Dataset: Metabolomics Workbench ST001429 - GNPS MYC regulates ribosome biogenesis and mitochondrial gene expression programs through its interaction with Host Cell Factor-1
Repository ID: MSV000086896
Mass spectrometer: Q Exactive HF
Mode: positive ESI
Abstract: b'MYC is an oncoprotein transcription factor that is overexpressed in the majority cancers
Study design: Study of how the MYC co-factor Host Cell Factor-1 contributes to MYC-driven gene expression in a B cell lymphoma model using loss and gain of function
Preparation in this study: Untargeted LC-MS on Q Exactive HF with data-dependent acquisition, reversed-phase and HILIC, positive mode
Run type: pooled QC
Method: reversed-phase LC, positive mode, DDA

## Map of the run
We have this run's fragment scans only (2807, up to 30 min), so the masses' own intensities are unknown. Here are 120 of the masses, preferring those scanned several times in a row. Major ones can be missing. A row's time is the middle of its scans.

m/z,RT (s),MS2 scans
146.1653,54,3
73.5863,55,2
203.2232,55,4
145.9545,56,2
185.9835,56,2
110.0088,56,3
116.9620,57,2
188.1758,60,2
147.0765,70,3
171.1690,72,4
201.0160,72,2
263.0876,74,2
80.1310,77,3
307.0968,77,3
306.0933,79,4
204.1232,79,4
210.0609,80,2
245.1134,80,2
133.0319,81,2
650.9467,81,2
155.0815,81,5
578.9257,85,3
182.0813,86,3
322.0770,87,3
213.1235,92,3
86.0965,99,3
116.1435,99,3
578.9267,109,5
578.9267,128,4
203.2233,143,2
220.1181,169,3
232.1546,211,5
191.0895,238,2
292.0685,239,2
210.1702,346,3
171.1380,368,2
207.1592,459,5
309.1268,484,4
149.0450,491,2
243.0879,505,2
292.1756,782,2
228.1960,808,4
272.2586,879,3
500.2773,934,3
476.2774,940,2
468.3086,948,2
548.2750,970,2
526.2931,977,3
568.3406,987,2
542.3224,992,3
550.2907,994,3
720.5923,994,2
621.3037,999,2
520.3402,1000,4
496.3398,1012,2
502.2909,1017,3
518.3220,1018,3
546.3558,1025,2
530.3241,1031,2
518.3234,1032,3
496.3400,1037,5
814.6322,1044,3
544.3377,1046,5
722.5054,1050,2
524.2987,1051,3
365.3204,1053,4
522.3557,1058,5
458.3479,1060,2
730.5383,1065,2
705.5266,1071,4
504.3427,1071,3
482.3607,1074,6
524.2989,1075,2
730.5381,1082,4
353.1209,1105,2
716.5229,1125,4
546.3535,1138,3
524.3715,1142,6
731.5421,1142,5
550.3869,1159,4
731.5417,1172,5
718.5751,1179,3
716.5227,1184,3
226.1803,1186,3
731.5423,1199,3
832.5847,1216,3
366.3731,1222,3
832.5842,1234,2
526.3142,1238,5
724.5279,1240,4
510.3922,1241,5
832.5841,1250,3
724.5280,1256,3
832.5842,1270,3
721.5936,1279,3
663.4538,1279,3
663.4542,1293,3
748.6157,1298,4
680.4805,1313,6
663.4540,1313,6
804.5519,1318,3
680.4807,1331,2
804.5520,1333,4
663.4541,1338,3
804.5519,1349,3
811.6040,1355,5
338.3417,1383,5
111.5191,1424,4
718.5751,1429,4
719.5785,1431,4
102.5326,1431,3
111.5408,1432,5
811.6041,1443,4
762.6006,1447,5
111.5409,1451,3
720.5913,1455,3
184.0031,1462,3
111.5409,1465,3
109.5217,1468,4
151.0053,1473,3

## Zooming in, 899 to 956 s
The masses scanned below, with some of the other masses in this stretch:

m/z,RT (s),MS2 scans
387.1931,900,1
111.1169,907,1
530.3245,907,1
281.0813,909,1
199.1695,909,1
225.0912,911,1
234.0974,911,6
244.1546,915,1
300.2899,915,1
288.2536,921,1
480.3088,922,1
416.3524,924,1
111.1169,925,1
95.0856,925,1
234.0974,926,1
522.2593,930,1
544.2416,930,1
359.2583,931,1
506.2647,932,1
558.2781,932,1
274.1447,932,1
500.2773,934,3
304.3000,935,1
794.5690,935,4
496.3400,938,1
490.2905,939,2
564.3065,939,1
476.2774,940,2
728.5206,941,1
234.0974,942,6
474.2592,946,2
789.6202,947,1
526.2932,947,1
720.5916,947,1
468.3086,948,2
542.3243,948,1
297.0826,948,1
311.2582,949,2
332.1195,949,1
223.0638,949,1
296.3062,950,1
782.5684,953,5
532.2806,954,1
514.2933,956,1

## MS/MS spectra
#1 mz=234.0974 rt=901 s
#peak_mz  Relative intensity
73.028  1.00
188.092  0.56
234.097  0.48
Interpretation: Ion C9H16NO6+, likely [M+H]+ of C9H15NO6; structure open.
Annotated peaks: 73.028 C3H5O2+; 188.092 C8H14NO4+ (CH2O2 lost); 234.097 C9H16NO6+ precursor

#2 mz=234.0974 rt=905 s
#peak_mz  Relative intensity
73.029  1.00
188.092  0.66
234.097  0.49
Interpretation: Ion C9H16NO6+, likely [M+H]+ of C9H15NO6; structure open. Class: Carboxylic acids and derivatives.
Annotated peaks: 73.029 C3H5O2+; 188.092 C8H14NO4+ (CH2O2 lost); 234.097 C9H16NO6+ precursor
Structure candidates for C9H15NO6 [M+H]+, most likely first: 2-[bis(2-formyloxyethyl)amino]ethyl formate, O=COCCN(CCOC=O)CCOC=O: 7%; 3-[bis(2-carboxyethyl)amino]propanoic acid, O=C(O)CCN(CCC(=O)O)CCC(=O)O: 3%; other: 90%

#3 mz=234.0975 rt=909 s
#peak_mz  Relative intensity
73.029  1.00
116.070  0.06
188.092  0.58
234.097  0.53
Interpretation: Ion formula C9H16NO6+; adduct and structure open.
Annotated peaks: 73.029 C3H5O2+; 116.070 C5H10NO2+; 188.092 C8H14NO4+ (CH2O2 lost); 234.097 C9H16NO6+ precursor
Structure candidates for C9H15NO6 [M+H]+, most likely first: 2-[bis(2-formyloxyethyl)amino]ethyl formate, O=COCCN(CCOC=O)CCOC=O: 42%; 3-[bis(2-formyloxyethyl)amino]propanoic acid, O=COCCN(CCOC=O)CCC(=O)O: 5%; 3-[bis(2-carboxyethyl)amino]propanoic acid, O=C(O)CCN(CCC(=O)O)CCC(=O)O: 4%; other: 49%

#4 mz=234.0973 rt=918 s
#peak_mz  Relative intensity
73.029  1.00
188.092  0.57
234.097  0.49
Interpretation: Ion formula C9H16NO6+; adduct and structure open.
Annotated peaks: 73.029 C3H5O2+; 188.092 C8H14NO4+ (CH2O2 lost); 234.097 C9H16NO6+ precursor
Structure candidates for C9H15NO6 [M+H]+, most likely first: 2-[bis(2-formyloxyethyl)amino]ethyl formate, O=COCCN(CCOC=O)CCOC=O: 42%; 3-[bis(2-formyloxyethyl)amino]propanoic acid, O=COCCN(CCOC=O)CCC(=O)O: 5%; 3-[bis(2-carboxyethyl)amino]propanoic acid, O=C(O)CCN(CCC(=O)O)CCC(=O)O: 4%; other: 49%

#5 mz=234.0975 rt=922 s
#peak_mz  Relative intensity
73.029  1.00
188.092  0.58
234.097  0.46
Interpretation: Ion formula C9H16NO6+; adduct and structure open.
Annotated peaks: 73.029 C3H5O2+; 188.092 C8H14NO4+ (CH2O2 lost); 234.097 C9H16NO6+ precursor
Structure candidates for C9H15NO6 [M+H]+, most likely first: 2-[bis(2-formyloxyethyl)amino]ethyl formate, O=COCCN(CCOC=O)CCOC=O: 42%; 3-[bis(2-formyloxyethyl)amino]propanoic acid, O=COCCN(CCOC=O)CCC(=O)O: 5%; 3-[bis(2-carboxyethyl)amino]propanoic acid, O=C(O)CCN(CCC(=O)O)CCC(=O)O: 4%; other: 49%

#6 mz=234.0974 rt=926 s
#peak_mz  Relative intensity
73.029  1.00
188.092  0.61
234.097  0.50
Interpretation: Ion formula C9H16NO6+; adduct and structure open. Class: Carboxylic acids and derivatives.
Annotated peaks: 73.029 C3H5O2+; 188.092 C8H14NO4+ (CH2O2 lost); 234.097 C9H16NO6+ precursor
Structure candidates for C9H15NO6 [M+H]+, most likely first: 2-[bis(2-formyloxyethyl)amino]ethyl formate, O=COCCN(CCOC=O)CCOC=O: 42%; 3-[bis(2-formyloxyethyl)amino]propanoic acid, O=COCCN(CCOC=O)CCC(=O)O: 5%; 3-[bis(2-carboxyethyl)amino]propanoic acid, O=C(O)CCN(CCC(=O)O)CCC(=O)O: 4%; other: 49%

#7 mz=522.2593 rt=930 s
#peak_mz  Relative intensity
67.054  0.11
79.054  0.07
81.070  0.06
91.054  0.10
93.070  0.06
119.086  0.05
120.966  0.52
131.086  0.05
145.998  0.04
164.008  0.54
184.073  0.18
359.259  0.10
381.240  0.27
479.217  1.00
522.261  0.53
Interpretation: Ion formula C25H42NNaO7P+; adduct and structure open. Class: Glycerophospholipids.
Annotated peaks: 67.054 C5H7+; 79.054 C6H7+; 81.070 C6H9+; 91.054 C7H7+; 93.070 C7H9+; 119.086 C9H11+; 131.086 C10H11+; 145.998 C2H6NNaO3P+; 164.008 C2H8NNaO4P+; 359.259 C23H35O3+; 381.240 C23H34NaO3+; 479.217 C23H37NaO7P+ (C2H5N lost); 522.261 C25H42NNaO7P+ precursor

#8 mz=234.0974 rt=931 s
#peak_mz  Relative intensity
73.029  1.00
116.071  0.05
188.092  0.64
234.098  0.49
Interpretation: Ion formula C9H16NO6+; adduct and structure open.
Annotated peaks: 73.029 C3H5O2+; 116.071 C5H10NO2+; 188.092 C8H14NO4+ (CH2O2 lost); 234.098 C9H16NO6+ precursor
Structure candidates for C9H15NO6 [M+H]+, most likely first: 2-[bis(2-formyloxyethyl)amino]ethyl formate, O=COCCN(CCOC=O)CCOC=O: 42%; 3-[bis(2-formyloxyethyl)amino]propanoic acid, O=COCCN(CCOC=O)CCC(=O)O: 5%; 3-[bis(2-carboxyethyl)amino]propanoic acid, O=C(O)CCN(CCC(=O)O)CCC(=O)O: 4%; other: 49%

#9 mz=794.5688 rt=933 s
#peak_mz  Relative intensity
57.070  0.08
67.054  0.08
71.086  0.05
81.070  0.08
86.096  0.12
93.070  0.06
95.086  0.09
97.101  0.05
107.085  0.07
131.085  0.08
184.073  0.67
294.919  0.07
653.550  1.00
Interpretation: Ion formula C45H81NO8P+; adduct and structure open. Class: Glycerophospholipids.
Annotated peaks: 57.070 C4H9+; 67.054 C5H7+; 71.086 C5H11+; 81.070 C6H9+; 86.096 C5H12N+; 93.070 C7H9+; 95.086 C7H11+; 97.101 C7H13+; 107.085 C8H11+; 131.085 C10H11+; 184.073 C5H15NO4P+; 653.550 C43H73O4+

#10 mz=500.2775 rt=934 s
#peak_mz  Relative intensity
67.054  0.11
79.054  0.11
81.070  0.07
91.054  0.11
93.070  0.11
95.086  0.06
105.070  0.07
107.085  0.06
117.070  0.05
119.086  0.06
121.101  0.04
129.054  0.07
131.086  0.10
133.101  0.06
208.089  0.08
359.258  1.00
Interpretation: Lipid: LPE 20:5 (C25H42NO7P, [M+H]+).
Annotated peaks: 67.054 C5H7+; 79.054 C6H7+; 81.070 C6H9+; 91.054 C7H7+; 93.070 C7H9+; 95.086 C7H11+; 105.070 C8H9+; 107.085 C8H11+; 117.070 C9H9+; 119.086 C9H11+; 121.101 C9H13+; 129.054 C6H9O3+; 131.086 C10H11+; 133.101 C10H13+; 359.258 C23H35O3+

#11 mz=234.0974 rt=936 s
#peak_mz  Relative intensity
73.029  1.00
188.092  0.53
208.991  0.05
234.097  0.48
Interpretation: Ion formula C9H16NO6+; adduct and structure open.
Annotated peaks: 73.029 C3H5O2+; 188.092 C8H14NO4+ (CH2O2 lost); 234.097 C9H16NO6+ precursor
Structure candidates for C9H15NO6 [M+H]+, most likely first: 2-[bis(2-formyloxyethyl)amino]ethyl formate, O=COCCN(CCOC=O)CCOC=O: 42%; 3-[bis(2-formyloxyethyl)amino]propanoic acid, O=COCCN(CCOC=O)CCC(=O)O: 5%; 3-[bis(2-carboxyethyl)amino]propanoic acid, O=C(O)CCN(CCC(=O)O)CCC(=O)O: 4%; other: 49%

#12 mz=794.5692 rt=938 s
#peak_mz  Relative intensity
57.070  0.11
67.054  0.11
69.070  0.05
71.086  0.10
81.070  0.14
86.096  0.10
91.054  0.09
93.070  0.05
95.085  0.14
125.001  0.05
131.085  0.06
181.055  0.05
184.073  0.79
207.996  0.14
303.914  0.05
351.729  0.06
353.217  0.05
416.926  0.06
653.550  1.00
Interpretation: Ion formula C45H81NO8P+; adduct and structure open.
Annotated peaks: 57.070 C4H9+; 67.054 C5H7+; 69.070 C5H9+; 71.086 C5H11+; 81.070 C6H9+; 86.096 C5H12N+; 91.054 C7H7+; 93.070 C7H9+; 95.085 C7H11+; 125.001 C2H6O4P+; 131.085 C10H11+; 184.073 C5H15NO4P+; 653.550 C43H73O4+

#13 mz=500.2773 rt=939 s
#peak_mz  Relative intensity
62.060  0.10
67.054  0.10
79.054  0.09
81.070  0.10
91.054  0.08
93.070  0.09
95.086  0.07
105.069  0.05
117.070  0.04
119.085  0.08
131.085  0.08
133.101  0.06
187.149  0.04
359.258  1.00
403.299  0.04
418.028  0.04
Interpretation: lysophosphatidylethanolamine; LPE 20:5; C25H42NO7P; [M+H]+.
Annotated peaks: 62.060 C2H8NO+; 67.054 C5H7+; 79.054 C6H7+; 81.070 C6H9+; 91.054 C7H7+; 93.070 C7H9+; 95.086 C7H11+; 105.069 C8H9+; 117.070 C9H9+; 119.085 C9H11+; 131.085 C10H11+; 133.101 C10H13+; 187.149 C14H19+; 359.258 C23H35O3+

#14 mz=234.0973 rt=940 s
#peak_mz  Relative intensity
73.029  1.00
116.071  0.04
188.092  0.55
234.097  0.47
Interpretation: Ion formula C9H16NO6+; adduct and structure open.
Annotated peaks: 73.029 C3H5O2+; 116.071 C5H10NO2+; 188.092 C8H14NO4+ (CH2O2 lost); 234.097 C9H16NO6+ precursor
Structure candidates for C9H15NO6 [M+H]+, most likely first: 2-[bis(2-formyloxyethyl)amino]ethyl formate, O=COCCN(CCOC=O)CCOC=O: 42%; 3-[bis(2-formyloxyethyl)amino]propanoic acid, O=COCCN(CCOC=O)CCC(=O)O: 5%; 3-[bis(2-carboxyethyl)amino]propanoic acid, O=C(O)CCN(CCC(=O)O)CCC(=O)O: 4%; other: 49%

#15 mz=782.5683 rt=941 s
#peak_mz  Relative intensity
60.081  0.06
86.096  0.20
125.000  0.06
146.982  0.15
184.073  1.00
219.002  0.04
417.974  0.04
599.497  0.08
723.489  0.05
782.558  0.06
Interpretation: Ion formula C42H82NNaO8P+; adduct and structure open.
Annotated peaks: 60.081 C3H10N+; 86.096 C5H12N+; 146.982 C2H5NaO4P+; 219.002 C5H9NaO6P+

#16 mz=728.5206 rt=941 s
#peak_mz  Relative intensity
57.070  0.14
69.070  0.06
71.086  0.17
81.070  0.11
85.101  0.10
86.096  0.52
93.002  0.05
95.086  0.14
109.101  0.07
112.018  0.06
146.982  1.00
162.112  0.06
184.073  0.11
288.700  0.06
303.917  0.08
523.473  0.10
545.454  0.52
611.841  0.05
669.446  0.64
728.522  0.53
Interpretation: Ion C38H76NNaO8P+, likely [M+Na]+ of C38H76NO8P; structure open.
Annotated peaks: 57.070 C4H9+; 69.070 C5H9+; 71.086 C5H11+; 81.070 C6H9+; 85.101 C6H13+; 86.096 C5H12N+; 95.086 C7H11+; 109.101 C8H13+; 146.982 C2H5NaO4P+; 162.112 C7H16NO3+; 523.473 C33H63O4+; 545.454 C33H62NaO4+; 669.446 C35H67NaO8P+ (C3H9N lost); 728.522 C38H76NNaO8P+ precursor

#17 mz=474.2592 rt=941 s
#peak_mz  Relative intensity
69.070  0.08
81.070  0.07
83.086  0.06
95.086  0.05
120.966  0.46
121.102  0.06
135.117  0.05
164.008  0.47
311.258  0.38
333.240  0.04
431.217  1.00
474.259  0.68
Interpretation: Ion C21H42NNaO7P+, likely [M+Na]+ of C21H42NO7P; structure open.
Annotated peaks: 69.070 C5H9+; 81.070 C6H9+; 83.086 C6H11+; 95.086 C7H11+; 121.102 C9H13+; 135.117 C10H15+; 164.008 C2H8NNaO4P+; 311.258 C19H35O3+; 333.240 C19H34NaO3+; 431.217 C19H37NaO7P+ (C2H5N lost); 474.259 C21H42NNaO7P+ precursor

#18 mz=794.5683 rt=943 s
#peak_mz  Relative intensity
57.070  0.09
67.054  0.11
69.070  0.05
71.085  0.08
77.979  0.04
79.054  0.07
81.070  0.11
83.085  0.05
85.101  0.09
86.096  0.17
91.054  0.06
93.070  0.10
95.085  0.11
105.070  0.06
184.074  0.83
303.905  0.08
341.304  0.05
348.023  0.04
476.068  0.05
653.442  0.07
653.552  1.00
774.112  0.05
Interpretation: Ion formula C45H81NO8P+; adduct and structure open.
Annotated peaks: 57.070 C4H9+; 67.054 C5H7+; 69.070 C5H9+; 71.085 C5H11+; 79.054 C6H7+; 81.070 C6H9+; 83.085 C6H11+; 85.101 C6H13+; 86.096 C5H12N+; 91.054 C7H7+; 93.070 C7H9+; 95.085 C7H11+; 105.070 C8H9+; 184.074 C5H15NO4P+; 653.552 C43H73O4+

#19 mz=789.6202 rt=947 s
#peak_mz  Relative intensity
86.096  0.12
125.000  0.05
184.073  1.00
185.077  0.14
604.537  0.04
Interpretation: Probably PC 36:1, C44H86NO8P, as [M+H]+. What was isolated is the M+1 isotope of that ion.

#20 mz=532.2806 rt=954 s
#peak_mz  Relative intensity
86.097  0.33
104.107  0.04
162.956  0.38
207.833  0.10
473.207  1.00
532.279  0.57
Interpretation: Neutral losses: C3H9N to 473.207. Small ions: 86.097 C5H12N+. Commonly read as 86.097 (leucine or isoleucine immonium), though other structures fit. Candidate ion formulas, none certain: C24H48KNO7P+ 0.10.

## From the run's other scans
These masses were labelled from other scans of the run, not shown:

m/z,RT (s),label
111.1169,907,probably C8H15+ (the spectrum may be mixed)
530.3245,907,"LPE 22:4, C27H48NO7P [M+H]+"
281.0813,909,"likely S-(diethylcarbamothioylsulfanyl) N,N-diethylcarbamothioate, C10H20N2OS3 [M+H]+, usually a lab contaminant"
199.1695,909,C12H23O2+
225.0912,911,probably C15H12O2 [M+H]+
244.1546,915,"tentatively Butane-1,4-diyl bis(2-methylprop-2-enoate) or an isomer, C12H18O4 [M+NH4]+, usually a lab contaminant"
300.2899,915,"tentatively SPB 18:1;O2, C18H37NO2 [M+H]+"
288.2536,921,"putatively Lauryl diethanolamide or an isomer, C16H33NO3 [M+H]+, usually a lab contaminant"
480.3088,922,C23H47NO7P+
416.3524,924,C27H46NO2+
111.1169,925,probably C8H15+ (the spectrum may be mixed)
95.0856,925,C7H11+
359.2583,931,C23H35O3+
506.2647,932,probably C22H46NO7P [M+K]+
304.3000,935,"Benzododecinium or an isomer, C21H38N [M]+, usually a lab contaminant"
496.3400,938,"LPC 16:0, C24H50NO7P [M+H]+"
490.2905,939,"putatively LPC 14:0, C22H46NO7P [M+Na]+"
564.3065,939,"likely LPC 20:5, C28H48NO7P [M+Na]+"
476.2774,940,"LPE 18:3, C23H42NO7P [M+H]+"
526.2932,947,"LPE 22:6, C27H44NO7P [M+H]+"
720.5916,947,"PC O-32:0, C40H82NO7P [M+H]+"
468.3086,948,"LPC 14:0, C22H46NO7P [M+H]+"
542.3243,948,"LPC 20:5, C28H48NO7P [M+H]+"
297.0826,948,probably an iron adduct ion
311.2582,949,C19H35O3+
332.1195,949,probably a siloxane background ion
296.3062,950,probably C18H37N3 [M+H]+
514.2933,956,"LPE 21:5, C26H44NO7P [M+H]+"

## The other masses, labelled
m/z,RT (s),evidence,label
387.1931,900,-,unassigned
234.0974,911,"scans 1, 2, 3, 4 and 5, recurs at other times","probably C9H15NO6 [M+H]+ (perhaps background, or a peak's tail)"
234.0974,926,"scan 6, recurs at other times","C9H16NO6+ (perhaps background, or a peak's tail)"
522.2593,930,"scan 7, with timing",probably [M+Na]+ of the molecule that gives 500.2773 (LPE 20:5)
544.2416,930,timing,probably [M+2Na-H]+ of the molecule that gives 500.2773 (LPE 20:5)
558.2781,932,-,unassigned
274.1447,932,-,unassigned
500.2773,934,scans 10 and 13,"LPE 20:5, C25H42NO7P [M+H]+"
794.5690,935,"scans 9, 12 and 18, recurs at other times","C45H81NO8P+ (perhaps background, or a peak's tail)"
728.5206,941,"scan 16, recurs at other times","probably C38H76NO8P [M+Na]+ (perhaps background, or a peak's tail)"
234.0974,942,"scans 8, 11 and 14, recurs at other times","C9H16NO6+ (perhaps background, or a peak's tail)"
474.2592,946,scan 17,probably C21H42NO7P [M+Na]+
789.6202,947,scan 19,perhaps an isotope peak of C44H87NO8P+
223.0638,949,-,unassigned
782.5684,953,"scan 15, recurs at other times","C42H82NNaO8P+ (perhaps background, or a peak's tail)"
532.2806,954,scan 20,unassigned

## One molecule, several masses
- At 934 s, 3 masses probably come from one molecule, LPE 20:5 (C25H42NO7P): 500.2773 [M+H]+, 522.2593 [M+Na]+ and 544.2416 [M+2Na-H]+.